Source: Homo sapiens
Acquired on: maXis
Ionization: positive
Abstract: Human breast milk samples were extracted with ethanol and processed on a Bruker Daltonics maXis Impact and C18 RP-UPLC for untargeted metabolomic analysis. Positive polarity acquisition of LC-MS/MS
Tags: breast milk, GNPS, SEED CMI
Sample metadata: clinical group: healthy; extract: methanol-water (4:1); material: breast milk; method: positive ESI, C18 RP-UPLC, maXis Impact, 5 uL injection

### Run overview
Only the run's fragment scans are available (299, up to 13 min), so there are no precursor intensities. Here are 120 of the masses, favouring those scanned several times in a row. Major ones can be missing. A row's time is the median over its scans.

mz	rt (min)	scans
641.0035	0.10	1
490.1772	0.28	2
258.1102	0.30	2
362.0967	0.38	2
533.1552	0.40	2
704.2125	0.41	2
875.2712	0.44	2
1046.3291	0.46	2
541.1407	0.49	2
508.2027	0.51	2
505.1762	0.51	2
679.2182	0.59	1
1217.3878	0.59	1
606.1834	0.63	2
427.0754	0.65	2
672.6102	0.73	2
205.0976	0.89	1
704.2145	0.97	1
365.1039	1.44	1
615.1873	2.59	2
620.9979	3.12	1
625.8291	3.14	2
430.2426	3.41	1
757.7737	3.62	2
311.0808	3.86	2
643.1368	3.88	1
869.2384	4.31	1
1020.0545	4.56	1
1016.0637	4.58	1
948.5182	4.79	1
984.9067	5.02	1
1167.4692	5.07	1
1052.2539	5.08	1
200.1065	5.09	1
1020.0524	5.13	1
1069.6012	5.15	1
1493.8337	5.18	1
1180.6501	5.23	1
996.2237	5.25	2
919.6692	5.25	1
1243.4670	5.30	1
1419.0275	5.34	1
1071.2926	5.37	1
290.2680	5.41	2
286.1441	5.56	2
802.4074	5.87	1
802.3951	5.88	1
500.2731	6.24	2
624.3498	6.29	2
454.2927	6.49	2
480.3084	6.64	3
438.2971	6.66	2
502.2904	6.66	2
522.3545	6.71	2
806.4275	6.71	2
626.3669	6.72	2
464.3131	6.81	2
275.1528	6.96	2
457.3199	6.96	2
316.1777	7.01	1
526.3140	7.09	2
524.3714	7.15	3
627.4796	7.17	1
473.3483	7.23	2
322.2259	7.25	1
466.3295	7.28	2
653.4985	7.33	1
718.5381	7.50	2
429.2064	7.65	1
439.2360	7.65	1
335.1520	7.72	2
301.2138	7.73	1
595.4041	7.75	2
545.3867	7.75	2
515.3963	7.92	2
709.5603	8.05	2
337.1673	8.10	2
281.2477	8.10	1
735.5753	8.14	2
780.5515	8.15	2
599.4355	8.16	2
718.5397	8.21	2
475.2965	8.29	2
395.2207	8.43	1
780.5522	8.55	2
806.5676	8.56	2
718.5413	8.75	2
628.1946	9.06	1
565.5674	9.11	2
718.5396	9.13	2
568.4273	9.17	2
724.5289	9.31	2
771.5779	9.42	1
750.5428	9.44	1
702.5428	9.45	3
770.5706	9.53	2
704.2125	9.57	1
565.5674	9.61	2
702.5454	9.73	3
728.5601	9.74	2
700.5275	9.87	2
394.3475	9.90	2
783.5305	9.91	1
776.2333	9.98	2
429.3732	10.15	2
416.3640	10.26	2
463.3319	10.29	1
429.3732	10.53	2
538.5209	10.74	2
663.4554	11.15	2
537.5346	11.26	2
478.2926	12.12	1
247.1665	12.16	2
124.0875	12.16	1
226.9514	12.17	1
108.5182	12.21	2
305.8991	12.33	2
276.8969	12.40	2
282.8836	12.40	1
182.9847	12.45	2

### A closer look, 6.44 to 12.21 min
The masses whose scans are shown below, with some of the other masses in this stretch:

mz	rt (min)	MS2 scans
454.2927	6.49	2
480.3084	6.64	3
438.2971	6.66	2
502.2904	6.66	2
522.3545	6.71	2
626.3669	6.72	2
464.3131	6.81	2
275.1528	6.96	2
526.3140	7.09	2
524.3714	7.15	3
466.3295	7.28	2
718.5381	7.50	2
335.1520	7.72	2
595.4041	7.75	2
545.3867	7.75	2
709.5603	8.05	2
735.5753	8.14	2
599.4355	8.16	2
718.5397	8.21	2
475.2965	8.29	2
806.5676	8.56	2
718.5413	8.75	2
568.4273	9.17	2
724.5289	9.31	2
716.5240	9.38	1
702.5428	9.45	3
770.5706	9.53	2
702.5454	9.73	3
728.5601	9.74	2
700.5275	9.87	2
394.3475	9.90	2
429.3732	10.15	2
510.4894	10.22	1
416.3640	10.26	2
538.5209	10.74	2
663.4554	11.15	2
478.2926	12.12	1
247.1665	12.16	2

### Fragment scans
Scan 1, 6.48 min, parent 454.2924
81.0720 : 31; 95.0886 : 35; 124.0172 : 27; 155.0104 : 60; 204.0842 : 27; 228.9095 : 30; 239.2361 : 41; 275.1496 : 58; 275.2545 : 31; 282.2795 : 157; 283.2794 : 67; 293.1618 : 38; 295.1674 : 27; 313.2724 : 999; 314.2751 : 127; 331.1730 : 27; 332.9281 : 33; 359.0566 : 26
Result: [M+H]+ of LPE 16:0, C21H44NO7P (rule-based lipid annotation).
Fragment ions:
  282.2795 C18H36NO+ loss of C3H9O6P
  155.0104 C3H8O5P+

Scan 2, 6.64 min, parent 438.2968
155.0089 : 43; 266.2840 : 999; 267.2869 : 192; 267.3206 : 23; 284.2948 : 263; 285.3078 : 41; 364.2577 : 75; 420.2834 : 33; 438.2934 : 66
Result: Composition C21H45NO6P+; not identified further. A better scan would help confirm this.
Fragment ions:
  284.2948 C18H38NO+ loss of C3H7O5P
  266.2840 C18H36N+ loss of C3H9O6P

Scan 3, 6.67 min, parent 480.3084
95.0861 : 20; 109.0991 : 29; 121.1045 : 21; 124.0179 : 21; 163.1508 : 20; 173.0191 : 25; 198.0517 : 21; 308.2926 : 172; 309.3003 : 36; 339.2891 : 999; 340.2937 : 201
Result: Lipid: LPE 18:1 (C23H46NO7P, [M+H]+).
Fragment ions:
  339.2891 C21H39O3+ loss of C2H8NO4P

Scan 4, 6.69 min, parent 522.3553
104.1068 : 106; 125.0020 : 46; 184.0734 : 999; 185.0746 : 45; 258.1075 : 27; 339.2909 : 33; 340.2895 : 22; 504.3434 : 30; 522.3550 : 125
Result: [M+H]+ of LPC 18:1, C26H52NO7P (rule-based lipid annotation). The chain is known only by its carbons and double bonds.
Fragment ions:
  522.3550 precursor
  184.0734 C5H15NO4P+
  104.1068 C5H14NO+

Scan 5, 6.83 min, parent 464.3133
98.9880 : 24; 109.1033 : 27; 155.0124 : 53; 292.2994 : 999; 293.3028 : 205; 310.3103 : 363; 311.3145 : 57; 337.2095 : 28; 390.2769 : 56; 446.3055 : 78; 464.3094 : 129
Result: [M+H]+ of LPE O-18:2, C23H46NO6P.
Fragment ions:
  464.3094 precursor
  446.3055 C23H45NO5P+ loss of H2O
  390.2769 C20H41NO4P+ loss of C3H6O2
  310.3103 C20H40NO+ loss of C3H7O5P
  292.2994 C20H38N+ loss of C3H9O6P

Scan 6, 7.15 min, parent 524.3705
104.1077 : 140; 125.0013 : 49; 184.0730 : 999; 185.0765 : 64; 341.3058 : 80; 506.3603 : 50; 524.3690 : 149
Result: Level 3: LPC 18:0 | C26H54NO7P | [M+H]+. The spectrum gives chain length, not branching or attachment site.
Fragment ions:
  524.3690 precursor
  506.3603 C26H53NO6P+ loss of H2O
  341.3058 C21H41O3+ loss of C5H14NO4P
  184.0730 C5H15NO4P+
  104.1077 C5H14NO+

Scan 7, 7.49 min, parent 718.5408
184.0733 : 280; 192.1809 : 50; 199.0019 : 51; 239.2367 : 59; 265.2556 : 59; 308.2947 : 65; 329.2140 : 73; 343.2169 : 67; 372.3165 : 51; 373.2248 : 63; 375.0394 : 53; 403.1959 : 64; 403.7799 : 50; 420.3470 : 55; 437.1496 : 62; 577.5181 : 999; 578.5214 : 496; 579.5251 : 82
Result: Composition C39H77NO8P+; not identified further. Class: Glycerophospholipids.
Fragment ions:
  577.5181 C37H69O4+ loss of C2H8NO4P
  420.3470 C26H46NO3+
  308.2947 C20H38NO+
  239.2367 C16H31O+
  184.0733 C5H15NO4P+

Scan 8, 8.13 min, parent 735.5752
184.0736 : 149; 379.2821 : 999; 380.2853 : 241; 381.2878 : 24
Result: Composition C42H80NaO8+; not identified further. Class: Glycerolipids.
Fragment ions:
  379.2821 C21H40NaO4+

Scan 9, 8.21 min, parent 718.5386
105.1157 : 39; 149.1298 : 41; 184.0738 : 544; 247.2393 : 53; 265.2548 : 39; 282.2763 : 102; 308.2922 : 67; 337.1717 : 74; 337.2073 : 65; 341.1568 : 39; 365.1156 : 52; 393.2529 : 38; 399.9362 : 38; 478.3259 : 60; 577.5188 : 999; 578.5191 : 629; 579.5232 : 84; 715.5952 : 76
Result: Composition C39H77NO8P+; not identified further. Class: Glycerophospholipids.
Fragment ions:
  577.5188 C37H69O4+ loss of C2H8NO4P
  184.0738 C5H15NO4P+

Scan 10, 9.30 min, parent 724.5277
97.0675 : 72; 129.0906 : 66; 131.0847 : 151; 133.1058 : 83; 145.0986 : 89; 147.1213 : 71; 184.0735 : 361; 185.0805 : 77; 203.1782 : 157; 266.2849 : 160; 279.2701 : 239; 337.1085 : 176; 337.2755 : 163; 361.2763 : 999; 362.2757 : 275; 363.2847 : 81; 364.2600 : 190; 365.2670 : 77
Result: Composition C41H75NO7P+; not identified further. Class: Glycerophospholipids.
Fragment ions:
  337.2755 C21H37O3+
  279.2701 C19H35O+
  266.2849 C18H36N+
  185.0805 C9H13O4+
  184.0735 C5H15NO4P+
  129.0906 C7H13O2+

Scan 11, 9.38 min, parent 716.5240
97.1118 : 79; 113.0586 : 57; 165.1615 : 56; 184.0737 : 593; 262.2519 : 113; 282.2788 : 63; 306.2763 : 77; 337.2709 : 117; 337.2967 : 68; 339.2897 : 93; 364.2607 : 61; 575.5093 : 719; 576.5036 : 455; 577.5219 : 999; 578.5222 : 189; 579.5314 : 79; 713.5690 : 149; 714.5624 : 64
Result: Composition C39H75NO8P+; not identified further. Class: Glycerophospholipids.
Fragment ions:
  577.5219 C37H69O4+ loss of C2H6NO4P
  364.2607 C18H39NO4P+
  339.2897 C21H39O3+
  282.2788 C18H36NO+
  184.0737 C5H15NO4P+

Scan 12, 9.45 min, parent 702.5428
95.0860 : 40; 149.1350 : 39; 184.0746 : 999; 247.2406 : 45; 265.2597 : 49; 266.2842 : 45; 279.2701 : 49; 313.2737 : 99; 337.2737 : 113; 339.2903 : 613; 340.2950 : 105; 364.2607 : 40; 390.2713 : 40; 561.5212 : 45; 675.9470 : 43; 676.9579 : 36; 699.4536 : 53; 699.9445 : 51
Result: Composition C39H77NO7P+; not identified further. Class: Glycerophospholipids.
Fragment ions:
  364.2607 C18H39NO4P+
  339.2903 C21H39O3+
  337.2737 C21H37O3+
  313.2737 C19H37O3+
  279.2701 C19H35O+
  266.2842 C18H36N+
  184.0746 C5H15NO4P+

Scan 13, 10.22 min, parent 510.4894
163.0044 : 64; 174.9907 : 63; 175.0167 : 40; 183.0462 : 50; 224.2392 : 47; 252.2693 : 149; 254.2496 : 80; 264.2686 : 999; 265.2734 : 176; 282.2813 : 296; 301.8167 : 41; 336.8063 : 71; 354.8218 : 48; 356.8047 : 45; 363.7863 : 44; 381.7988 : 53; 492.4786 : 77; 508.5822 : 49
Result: Cer 18:1;O2/14:0, C32H63NO3, [M+H]+; ceramide by its class-specific fragments.
Fragment ions:
  492.4786 C32H62NO2+ loss of H2O
  264.2686 C18H34N+
  252.2693 C17H34N+

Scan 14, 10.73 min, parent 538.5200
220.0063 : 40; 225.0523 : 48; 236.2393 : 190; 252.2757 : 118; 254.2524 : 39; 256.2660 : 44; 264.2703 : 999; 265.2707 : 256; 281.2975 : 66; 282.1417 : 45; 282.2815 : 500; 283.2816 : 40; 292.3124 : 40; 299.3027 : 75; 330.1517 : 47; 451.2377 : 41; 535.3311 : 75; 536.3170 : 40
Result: The fragments point to ceramide: Cer 18:1;O2/16:0, C34H67NO3, [M+H]+.
Fragment ions:
  264.2703 C18H34N+

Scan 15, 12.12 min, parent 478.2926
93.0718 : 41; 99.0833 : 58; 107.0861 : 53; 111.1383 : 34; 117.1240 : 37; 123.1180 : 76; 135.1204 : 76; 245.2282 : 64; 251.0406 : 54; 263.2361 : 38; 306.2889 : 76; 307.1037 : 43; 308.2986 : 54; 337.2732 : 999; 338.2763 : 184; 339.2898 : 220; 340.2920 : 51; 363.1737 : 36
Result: LPE 18:2, C23H44NO7P, [M+H]+; lysophosphatidylethanolamine by its class-specific fragments.
Fragment ions:
  339.2898 C21H39O3+ loss of C2H6NO4P
  337.2732 C21H37O3+ loss of C2H8NO4P
  123.1180 C9H15+
  107.0861 C8H11+

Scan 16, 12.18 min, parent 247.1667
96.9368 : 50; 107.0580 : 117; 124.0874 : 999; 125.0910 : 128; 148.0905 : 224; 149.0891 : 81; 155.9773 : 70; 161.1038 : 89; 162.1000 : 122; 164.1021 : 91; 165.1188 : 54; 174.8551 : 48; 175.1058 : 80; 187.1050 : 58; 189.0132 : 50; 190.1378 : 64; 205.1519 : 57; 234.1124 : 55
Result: Composition C12H19N6+; not identified further.
Fragment ions:
  124.0874 C6H10N3+ loss of C6H9N3

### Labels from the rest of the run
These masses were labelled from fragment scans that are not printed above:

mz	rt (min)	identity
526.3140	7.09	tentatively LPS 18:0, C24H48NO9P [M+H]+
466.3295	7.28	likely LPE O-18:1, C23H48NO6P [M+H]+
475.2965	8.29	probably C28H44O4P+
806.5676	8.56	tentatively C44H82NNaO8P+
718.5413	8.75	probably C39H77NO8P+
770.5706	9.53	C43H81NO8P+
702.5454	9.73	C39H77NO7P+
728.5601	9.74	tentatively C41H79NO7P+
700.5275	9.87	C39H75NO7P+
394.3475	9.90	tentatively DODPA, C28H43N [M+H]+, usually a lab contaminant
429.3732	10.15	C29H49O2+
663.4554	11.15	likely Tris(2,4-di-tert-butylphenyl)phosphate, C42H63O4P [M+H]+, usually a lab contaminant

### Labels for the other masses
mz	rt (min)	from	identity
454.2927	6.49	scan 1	LPE 16:0, C21H44NO7P [M+H]+
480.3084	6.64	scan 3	LPE 18:1, C23H46NO7P [M+H]+
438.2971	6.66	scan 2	probably C21H45NO6P+
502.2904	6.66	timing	probably [M+Na]+ of the molecule that gives 480.3084 (LPE 18:1)
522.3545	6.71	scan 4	LPC 18:1, C26H52NO7P [M+H]+
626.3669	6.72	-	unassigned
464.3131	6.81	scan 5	LPE O-18:2, C23H46NO6P [M+H]+
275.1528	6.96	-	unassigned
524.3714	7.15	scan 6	LPC 18:0, C26H54NO7P [M+H]+
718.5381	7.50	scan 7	C39H77NO8P+
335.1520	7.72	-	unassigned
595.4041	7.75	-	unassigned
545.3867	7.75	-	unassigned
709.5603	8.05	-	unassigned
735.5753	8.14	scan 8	C42H80NaO8+
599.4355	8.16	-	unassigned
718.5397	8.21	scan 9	C39H77NO8P+
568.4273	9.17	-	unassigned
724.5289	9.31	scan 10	C41H75NO7P+
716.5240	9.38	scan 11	C39H75NO8P+
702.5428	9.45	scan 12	C39H77NO7P+
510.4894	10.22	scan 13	Cer 18:1;O2/14:0, C32H63NO3 [M+H]+
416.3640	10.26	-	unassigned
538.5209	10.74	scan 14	Cer 18:1;O2/16:0, C34H67NO3 [M+H]+
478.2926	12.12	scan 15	LPE 18:2, C23H44NO7P [M+H]+
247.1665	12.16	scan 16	C12H19N6+

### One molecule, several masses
- At 6.64 min, 2 masses probably come from one molecule, LPE 18:1 (C23H46NO7P): 480.3084 [M+H]+ and 502.2904 [M+Na]+.